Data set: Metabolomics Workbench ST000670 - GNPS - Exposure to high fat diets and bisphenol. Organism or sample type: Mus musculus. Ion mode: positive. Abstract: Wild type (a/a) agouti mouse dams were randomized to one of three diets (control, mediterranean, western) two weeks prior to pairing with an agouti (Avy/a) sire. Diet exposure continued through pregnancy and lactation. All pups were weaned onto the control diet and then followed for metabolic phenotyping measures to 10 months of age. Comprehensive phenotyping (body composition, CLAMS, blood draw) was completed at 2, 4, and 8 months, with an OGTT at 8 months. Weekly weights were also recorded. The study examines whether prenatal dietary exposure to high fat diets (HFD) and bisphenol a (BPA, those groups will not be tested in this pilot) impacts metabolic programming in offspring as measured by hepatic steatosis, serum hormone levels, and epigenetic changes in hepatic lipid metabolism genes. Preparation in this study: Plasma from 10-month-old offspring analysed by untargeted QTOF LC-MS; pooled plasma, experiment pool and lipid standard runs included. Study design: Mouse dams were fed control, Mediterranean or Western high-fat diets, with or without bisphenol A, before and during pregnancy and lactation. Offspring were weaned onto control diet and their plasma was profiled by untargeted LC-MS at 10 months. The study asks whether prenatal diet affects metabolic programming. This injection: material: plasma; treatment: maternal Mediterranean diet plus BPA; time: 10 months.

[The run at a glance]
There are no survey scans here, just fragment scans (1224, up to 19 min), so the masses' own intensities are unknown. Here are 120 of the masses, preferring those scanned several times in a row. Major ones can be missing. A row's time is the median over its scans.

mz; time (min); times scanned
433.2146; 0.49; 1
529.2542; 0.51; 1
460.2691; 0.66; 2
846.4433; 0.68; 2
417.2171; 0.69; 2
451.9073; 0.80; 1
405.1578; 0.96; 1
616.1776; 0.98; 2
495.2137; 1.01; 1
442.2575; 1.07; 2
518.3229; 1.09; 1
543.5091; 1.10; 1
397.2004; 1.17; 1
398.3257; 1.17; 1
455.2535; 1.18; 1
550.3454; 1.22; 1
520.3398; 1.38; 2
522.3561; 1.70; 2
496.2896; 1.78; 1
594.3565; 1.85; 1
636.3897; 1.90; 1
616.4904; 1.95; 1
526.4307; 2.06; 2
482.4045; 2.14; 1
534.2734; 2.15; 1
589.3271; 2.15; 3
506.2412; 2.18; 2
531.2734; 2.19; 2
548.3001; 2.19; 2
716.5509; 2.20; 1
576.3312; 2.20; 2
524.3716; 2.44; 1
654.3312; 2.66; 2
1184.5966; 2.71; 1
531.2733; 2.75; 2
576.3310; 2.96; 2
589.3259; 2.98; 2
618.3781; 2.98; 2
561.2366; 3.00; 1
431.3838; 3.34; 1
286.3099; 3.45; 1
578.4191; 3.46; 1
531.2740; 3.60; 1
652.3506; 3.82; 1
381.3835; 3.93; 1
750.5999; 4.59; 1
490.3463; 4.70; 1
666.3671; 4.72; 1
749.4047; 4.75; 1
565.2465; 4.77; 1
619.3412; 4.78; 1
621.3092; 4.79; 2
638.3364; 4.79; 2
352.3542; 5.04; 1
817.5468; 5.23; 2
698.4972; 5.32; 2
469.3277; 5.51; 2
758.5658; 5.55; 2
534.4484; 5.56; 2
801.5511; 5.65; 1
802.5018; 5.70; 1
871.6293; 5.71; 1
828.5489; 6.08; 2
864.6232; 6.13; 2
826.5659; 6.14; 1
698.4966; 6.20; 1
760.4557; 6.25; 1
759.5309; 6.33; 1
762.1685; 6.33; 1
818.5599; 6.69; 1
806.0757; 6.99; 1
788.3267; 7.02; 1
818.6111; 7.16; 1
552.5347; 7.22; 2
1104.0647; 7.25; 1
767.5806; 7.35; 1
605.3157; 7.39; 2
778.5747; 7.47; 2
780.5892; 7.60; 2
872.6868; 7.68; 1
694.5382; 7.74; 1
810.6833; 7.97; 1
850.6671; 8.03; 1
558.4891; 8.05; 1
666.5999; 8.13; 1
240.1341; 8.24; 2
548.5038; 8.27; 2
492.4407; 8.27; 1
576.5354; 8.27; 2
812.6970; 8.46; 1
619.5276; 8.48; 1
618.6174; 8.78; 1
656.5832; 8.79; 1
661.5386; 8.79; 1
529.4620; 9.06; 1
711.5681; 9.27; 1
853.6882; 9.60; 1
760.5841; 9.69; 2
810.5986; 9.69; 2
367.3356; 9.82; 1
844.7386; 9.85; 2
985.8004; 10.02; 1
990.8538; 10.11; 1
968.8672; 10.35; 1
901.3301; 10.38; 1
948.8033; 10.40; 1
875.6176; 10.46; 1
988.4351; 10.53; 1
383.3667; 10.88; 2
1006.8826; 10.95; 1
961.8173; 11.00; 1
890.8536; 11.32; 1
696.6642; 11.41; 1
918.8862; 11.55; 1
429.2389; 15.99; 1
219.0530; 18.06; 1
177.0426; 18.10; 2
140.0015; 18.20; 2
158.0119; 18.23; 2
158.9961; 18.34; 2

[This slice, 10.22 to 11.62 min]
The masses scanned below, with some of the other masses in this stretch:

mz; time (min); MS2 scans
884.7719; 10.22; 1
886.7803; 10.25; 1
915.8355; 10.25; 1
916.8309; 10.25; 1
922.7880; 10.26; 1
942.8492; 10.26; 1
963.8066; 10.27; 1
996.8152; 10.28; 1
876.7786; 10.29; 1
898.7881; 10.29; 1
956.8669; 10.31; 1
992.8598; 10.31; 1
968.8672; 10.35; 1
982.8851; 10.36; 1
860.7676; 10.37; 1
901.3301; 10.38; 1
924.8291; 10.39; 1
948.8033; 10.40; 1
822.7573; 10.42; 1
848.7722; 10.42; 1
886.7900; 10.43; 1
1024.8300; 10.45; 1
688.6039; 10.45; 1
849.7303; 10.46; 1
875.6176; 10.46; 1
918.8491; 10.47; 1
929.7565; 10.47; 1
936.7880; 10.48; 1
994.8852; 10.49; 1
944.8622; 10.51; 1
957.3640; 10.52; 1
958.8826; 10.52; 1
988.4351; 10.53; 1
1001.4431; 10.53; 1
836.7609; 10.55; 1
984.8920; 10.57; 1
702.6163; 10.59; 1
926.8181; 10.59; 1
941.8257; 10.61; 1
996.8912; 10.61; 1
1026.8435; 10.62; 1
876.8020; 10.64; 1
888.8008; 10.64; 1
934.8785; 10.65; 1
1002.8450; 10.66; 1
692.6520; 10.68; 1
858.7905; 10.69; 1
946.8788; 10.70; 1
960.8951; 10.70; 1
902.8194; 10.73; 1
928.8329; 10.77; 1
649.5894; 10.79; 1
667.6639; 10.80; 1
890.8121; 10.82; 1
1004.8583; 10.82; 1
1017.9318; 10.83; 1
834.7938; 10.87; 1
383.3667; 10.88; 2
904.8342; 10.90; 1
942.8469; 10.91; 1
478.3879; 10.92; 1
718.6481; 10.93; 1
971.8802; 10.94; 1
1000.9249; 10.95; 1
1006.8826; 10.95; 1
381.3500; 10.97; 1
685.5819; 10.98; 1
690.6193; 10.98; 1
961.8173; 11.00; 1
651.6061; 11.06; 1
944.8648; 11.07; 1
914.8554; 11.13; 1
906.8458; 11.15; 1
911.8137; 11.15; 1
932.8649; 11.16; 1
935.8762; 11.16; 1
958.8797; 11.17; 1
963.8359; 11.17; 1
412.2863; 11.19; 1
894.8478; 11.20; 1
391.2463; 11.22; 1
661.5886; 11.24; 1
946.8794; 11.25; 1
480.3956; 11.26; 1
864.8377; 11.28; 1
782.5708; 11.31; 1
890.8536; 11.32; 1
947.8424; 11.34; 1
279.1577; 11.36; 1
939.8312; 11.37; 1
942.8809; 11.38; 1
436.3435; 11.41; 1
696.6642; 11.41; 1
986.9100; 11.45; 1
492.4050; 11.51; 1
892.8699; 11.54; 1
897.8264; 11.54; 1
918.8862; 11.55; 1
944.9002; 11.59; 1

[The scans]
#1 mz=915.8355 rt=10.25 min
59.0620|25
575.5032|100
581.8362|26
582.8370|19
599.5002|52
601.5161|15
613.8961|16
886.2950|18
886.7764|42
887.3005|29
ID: Ion formula probably C59H111O6+.

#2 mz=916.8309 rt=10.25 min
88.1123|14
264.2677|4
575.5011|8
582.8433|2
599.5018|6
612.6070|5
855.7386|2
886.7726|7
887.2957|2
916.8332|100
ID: Ion formula probably C58H110NO6+. Estimated probability 0.80. Likely class: Glycerolipids.

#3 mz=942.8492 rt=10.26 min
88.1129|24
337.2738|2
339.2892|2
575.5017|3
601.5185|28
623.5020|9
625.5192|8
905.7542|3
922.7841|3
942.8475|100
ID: Composition C60H112NO6+; not identified further. Estimated probability 0.94. Likely class: Glycerolipids.

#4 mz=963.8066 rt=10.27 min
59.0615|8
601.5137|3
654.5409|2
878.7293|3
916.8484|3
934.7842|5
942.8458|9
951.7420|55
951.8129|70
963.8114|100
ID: Ion formula probably C61H107N2O6+. Another ion of the same compound would help confirm this. Estimated probability 0.86.

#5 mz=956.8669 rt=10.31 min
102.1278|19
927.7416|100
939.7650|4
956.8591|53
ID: Ion formula probably C61H114NO6+. Much of the strong signal is not assigned to this ion.

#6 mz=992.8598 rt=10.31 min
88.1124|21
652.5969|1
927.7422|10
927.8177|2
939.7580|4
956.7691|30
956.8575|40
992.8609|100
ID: Ion formula probably C64H114NO6+. A better scan would help confirm this.

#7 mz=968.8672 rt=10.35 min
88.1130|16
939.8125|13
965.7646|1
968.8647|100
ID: Ion formula probably C62H114NO6+. A better scan would help confirm this. Estimated probability 0.79.

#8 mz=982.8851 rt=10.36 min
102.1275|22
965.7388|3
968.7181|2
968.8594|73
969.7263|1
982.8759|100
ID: Ion formula probably C63H116NO6+. Estimated probability 0.90. Likely class: Glycerolipids. A better scan would help confirm this.

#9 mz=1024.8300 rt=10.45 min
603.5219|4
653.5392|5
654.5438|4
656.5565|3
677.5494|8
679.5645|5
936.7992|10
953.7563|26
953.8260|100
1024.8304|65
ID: Ion formula probably C67H110NO6+.

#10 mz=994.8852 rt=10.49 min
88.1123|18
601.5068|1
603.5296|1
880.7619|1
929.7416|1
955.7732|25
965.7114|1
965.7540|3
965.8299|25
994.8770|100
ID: Ion formula probably C64H116NO6+. A better scan would help confirm this. Estimated probability 0.76.

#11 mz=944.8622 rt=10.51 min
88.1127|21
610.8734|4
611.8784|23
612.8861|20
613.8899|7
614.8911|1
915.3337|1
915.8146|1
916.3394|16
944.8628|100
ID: Ion formula probably C60H114NO6+. A better scan would help confirm this.

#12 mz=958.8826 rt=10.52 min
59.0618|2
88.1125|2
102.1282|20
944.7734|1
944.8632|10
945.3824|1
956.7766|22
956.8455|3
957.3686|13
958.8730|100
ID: Composition C61H116NO6+; not identified further. A better scan would help confirm this.

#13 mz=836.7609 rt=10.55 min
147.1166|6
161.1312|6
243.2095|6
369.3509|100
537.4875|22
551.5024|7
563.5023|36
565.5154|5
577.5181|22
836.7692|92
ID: Ion C52H102NO6+, likely [M+NH4]+ of C52H98O6; structure open. Estimated probability 0.97. Likely class: Glycerolipids.

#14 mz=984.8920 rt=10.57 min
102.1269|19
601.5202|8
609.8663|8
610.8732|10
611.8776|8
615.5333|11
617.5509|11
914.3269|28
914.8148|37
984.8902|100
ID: Ion formula probably C63H118NO6+. Estimated probability 0.77.

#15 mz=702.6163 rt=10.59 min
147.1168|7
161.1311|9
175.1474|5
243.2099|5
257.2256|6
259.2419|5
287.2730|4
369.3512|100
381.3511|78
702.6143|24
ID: cholesteryl ester; CE 21:5; C48H76O2; [M+NH4]+.

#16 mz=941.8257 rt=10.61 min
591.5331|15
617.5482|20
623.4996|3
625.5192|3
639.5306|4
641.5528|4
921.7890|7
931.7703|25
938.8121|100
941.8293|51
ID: Ion formula probably C59H109N2O6+. Another ion of the same compound would help confirm this.

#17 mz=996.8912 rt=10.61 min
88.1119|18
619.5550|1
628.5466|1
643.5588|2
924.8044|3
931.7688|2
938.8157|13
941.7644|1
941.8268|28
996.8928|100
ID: Ion formula probably C64H118NO6+. Estimated probability 0.73.

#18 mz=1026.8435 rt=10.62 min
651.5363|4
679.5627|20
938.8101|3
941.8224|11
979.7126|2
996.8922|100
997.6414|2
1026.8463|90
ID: Ion formula probably C67H110NO6+. What was isolated is the M+2 isotope of that ion.

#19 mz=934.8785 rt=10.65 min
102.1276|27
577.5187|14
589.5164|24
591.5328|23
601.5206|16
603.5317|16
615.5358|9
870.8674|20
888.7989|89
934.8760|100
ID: Ion formula probably C59H116NO6+.

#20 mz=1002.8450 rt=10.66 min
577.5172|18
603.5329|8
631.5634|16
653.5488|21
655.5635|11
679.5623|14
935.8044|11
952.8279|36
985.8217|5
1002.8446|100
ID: Losses from the precursor: NH3 to 985.8217. Ion formula probably C65H112NO6+. Estimated probability 0.87. Likely class: Glycerolipids.

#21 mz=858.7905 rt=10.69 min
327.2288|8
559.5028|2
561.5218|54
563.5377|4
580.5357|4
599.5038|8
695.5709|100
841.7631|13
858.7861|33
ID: Losses from the precursor: NH3 to 841.7631. Composition C55H104NO5+; not identified further.

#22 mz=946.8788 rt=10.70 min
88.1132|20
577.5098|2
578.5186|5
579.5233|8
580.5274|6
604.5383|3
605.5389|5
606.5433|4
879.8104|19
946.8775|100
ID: Composition C60H116NO6+; not identified further. Estimated probability 1.00. Likely class: Glycerolipids.

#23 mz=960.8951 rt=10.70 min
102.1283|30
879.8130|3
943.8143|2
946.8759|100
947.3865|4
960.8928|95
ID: Ion formula probably C61H118NO6+. Estimated probability 0.80.

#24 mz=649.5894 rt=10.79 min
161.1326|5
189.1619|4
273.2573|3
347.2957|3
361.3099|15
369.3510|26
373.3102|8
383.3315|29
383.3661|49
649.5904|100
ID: Probably CE 18:2, C45H76O2, as [M+H]+. Estimated probability 0.81.

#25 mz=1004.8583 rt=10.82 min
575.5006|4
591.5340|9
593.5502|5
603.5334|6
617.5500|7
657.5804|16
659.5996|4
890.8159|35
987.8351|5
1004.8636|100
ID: Losses from the precursor: NH3 to 987.8351. Ion formula probably C65H114NO6+. Estimated probability 0.76.

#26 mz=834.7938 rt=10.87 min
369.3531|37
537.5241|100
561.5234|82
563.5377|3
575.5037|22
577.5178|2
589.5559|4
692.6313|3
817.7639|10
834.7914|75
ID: Ion C53H104NO5+, likely [M+NH4]+ of C53H100O5; structure open. Estimated probability 0.92. Likely class: Glycerolipids.

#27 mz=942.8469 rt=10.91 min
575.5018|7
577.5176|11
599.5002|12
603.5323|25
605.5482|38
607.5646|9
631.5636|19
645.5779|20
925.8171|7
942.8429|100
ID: triacylglycerol; TG 57:4; C60H108O6; [M+NH4]+.

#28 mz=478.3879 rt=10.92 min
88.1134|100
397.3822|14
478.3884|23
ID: Ion formula probably C29H52NO4+. A better scan would help confirm this.

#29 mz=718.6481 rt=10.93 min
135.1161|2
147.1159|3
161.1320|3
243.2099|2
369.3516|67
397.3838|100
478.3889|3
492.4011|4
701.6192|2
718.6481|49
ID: Lipid: CE 22:4 (C49H80O2, [M+NH4]+).

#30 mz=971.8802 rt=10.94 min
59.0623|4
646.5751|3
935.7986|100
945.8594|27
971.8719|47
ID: Ion formula probably C61H115N2O6+. Another ion of the same compound would help confirm this. Much of the strong signal is not assigned to this ion.

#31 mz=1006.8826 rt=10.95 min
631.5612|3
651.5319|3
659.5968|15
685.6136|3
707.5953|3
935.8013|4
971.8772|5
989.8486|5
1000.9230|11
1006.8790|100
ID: Lipid: TG 62:7 (C65H112O6, [M+NH4]+).

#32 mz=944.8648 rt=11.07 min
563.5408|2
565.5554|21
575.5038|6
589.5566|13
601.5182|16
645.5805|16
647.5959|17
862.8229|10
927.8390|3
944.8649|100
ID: Composition C60H114NO6+; not identified further. Estimated probability 0.99. Likely class: Glycerolipids.

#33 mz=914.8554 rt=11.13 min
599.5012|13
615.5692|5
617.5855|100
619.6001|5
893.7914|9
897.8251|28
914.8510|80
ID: Ion C59H112NO5+, likely [M+NH4]+ of C59H108O5; structure open. Estimated probability 0.92. Likely class: Glycerolipids.

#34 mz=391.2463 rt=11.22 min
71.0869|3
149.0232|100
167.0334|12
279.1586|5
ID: Ranked ion formulas (unconfirmed): C23H35O5+, score 0.27. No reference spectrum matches.

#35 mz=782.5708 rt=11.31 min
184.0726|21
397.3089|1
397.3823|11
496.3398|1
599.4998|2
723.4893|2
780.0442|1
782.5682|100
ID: Probably PC 36:4, C44H80NO8P, as [M+H]+. Estimated probability 0.77.

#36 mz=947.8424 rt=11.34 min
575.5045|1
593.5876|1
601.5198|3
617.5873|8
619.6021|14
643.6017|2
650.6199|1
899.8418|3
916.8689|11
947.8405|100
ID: Ion formula probably C61H112NaO5+.

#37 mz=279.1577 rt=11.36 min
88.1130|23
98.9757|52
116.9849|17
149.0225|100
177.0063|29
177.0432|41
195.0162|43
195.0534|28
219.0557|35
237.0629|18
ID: Ion C16H23O4+, likely [M+H]+ of C16H22O4; structure open. Much of the strong signal is not assigned to this ion.

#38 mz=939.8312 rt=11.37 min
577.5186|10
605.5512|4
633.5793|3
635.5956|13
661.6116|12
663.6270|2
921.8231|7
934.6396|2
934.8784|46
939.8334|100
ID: Losses from the precursor: H2O to 921.8231. Composition C59H112NaO6+; not identified further. Another ion of the same compound would help confirm this.

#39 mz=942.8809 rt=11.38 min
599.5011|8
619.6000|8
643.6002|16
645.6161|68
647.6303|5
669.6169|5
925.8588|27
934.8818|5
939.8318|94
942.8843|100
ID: Composition C61H116NO5+; not identified further. Estimated probability 0.91.

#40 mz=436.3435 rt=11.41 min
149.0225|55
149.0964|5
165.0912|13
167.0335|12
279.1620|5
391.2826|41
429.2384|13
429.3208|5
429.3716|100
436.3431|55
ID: Losses from the precursor: C2H7N to 391.2826. Ion formula probably C26H46NO4+. Estimated probability 0.57.

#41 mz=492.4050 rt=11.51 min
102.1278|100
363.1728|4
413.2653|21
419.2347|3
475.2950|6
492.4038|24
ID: Ion formula probably C30H54NO4+. A better scan would help confirm this. Estimated probability 0.80.

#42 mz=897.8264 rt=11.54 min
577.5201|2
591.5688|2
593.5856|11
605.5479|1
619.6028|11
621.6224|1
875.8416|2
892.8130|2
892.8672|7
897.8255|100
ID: Ion formula probably C57H110NaO5+.

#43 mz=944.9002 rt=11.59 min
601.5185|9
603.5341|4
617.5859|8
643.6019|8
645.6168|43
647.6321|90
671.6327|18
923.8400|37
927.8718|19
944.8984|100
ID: Ion formula probably C61H118NO5+.

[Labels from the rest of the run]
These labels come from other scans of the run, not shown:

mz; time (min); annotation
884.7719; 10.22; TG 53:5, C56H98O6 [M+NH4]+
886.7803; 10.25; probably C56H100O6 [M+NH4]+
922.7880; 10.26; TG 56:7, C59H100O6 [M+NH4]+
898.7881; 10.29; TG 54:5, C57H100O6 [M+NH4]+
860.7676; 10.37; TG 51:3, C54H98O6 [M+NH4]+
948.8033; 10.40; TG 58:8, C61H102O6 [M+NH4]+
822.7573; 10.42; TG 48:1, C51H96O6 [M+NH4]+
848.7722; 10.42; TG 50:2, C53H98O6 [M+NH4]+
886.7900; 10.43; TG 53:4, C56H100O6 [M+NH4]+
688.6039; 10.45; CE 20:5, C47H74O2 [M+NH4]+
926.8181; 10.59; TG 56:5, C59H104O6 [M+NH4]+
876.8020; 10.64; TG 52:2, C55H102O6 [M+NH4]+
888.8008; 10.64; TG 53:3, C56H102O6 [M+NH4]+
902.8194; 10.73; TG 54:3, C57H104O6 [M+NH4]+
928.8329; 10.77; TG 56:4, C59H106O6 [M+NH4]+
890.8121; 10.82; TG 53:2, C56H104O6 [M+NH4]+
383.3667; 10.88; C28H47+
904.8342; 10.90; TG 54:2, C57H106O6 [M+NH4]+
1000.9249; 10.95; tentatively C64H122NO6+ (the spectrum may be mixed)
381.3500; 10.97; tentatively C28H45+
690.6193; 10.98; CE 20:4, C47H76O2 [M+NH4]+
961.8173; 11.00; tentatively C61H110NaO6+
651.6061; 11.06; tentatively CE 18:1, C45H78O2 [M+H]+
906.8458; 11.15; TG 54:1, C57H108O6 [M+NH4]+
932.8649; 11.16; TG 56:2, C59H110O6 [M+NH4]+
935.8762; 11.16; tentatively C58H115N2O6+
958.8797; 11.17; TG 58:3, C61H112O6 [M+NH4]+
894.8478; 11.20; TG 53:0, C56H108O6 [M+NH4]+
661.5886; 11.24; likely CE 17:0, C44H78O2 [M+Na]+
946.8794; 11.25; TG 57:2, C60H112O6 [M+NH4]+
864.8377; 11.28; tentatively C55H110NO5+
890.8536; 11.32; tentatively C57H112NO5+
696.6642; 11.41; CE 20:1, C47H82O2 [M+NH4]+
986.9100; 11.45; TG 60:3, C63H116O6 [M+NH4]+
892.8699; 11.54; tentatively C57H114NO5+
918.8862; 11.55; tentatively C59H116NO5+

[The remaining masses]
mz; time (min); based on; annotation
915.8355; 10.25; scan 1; tentatively C59H111O6+
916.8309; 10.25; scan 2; tentatively C58H110NO6+
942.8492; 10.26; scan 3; C60H112NO6+
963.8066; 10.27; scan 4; tentatively C61H107N2O6+
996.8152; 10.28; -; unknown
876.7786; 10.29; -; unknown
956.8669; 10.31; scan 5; tentatively C61H114NO6+ (the spectrum may be mixed)
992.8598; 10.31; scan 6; tentatively C64H114NO6+
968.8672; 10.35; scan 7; tentatively C62H114NO6+
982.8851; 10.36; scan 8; tentatively C63H116NO6+
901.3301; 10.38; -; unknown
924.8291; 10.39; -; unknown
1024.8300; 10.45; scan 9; tentatively C67H110NO6+
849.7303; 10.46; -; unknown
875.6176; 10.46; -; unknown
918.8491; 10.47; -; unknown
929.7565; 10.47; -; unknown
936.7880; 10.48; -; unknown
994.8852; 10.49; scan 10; tentatively C64H116NO6+
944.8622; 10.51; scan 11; tentatively C60H114NO6+
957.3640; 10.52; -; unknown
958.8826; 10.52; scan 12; probably C61H116NO6+
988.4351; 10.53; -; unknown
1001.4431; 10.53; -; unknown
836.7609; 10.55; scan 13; probably C52H98O6 [M+NH4]+
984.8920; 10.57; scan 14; tentatively C63H118NO6+
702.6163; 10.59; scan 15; CE 21:5, C48H76O2 [M+NH4]+
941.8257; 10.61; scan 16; tentatively C59H109N2O6+
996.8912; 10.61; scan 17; tentatively C64H118NO6+
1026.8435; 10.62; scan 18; perhaps an isotope peak of C67H110NO6+
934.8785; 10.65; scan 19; tentatively C59H116NO6+
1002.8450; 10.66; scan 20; tentatively C65H112NO6+
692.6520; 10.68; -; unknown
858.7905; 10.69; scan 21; probably C55H104NO5+
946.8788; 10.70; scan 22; C60H116NO6+
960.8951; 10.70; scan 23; tentatively C61H118NO6+
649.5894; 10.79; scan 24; likely CE 18:2, C45H76O2 [M+H]+
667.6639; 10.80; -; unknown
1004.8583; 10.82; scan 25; tentatively C65H114NO6+
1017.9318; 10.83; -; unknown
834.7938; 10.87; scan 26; probably C53H100O5 [M+NH4]+
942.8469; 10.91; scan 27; TG 57:4, C60H108O6 [M+NH4]+
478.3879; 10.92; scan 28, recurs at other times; tentatively C29H52NO4+ (perhaps background, or a peak's tail)
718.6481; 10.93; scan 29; CE 22:4, C49H80O2 [M+NH4]+
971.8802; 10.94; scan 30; tentatively C61H115N2O6+ (the spectrum may be mixed)
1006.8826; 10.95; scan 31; TG 62:7, C65H112O6 [M+NH4]+
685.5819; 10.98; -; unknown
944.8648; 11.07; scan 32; C60H114NO6+
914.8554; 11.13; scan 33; probably C59H108O5 [M+NH4]+
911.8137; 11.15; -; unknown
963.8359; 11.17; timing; probably [M+Na]+ of the molecule that gives 958.8797 (TG 58:3)
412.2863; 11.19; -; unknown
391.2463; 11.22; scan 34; unknown
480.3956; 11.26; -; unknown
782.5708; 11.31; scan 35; likely PC 36:4, C44H80NO8P [M+H]+
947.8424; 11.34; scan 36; tentatively C61H112NaO5+
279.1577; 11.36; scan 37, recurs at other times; probably C16H22O4 [M+H]+ (the spectrum may be mixed) (perhaps background, or a peak's tail)
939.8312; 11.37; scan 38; probably C59H112NaO6+
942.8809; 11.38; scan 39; C61H116NO5+
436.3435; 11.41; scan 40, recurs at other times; tentatively C26H46NO4+ (perhaps background, or a peak's tail)
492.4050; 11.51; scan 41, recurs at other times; tentatively C30H54NO4+ (perhaps background, or a peak's tail)
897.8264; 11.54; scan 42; tentatively C57H110NaO5+
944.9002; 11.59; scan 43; tentatively C61H118NO5+

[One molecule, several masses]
- At 11.17 min, 2 masses probably come from one molecule, TG 58:3 (C61H112O6): 958.8797 [M+NH4]+ and 963.8359 [M+Na]+.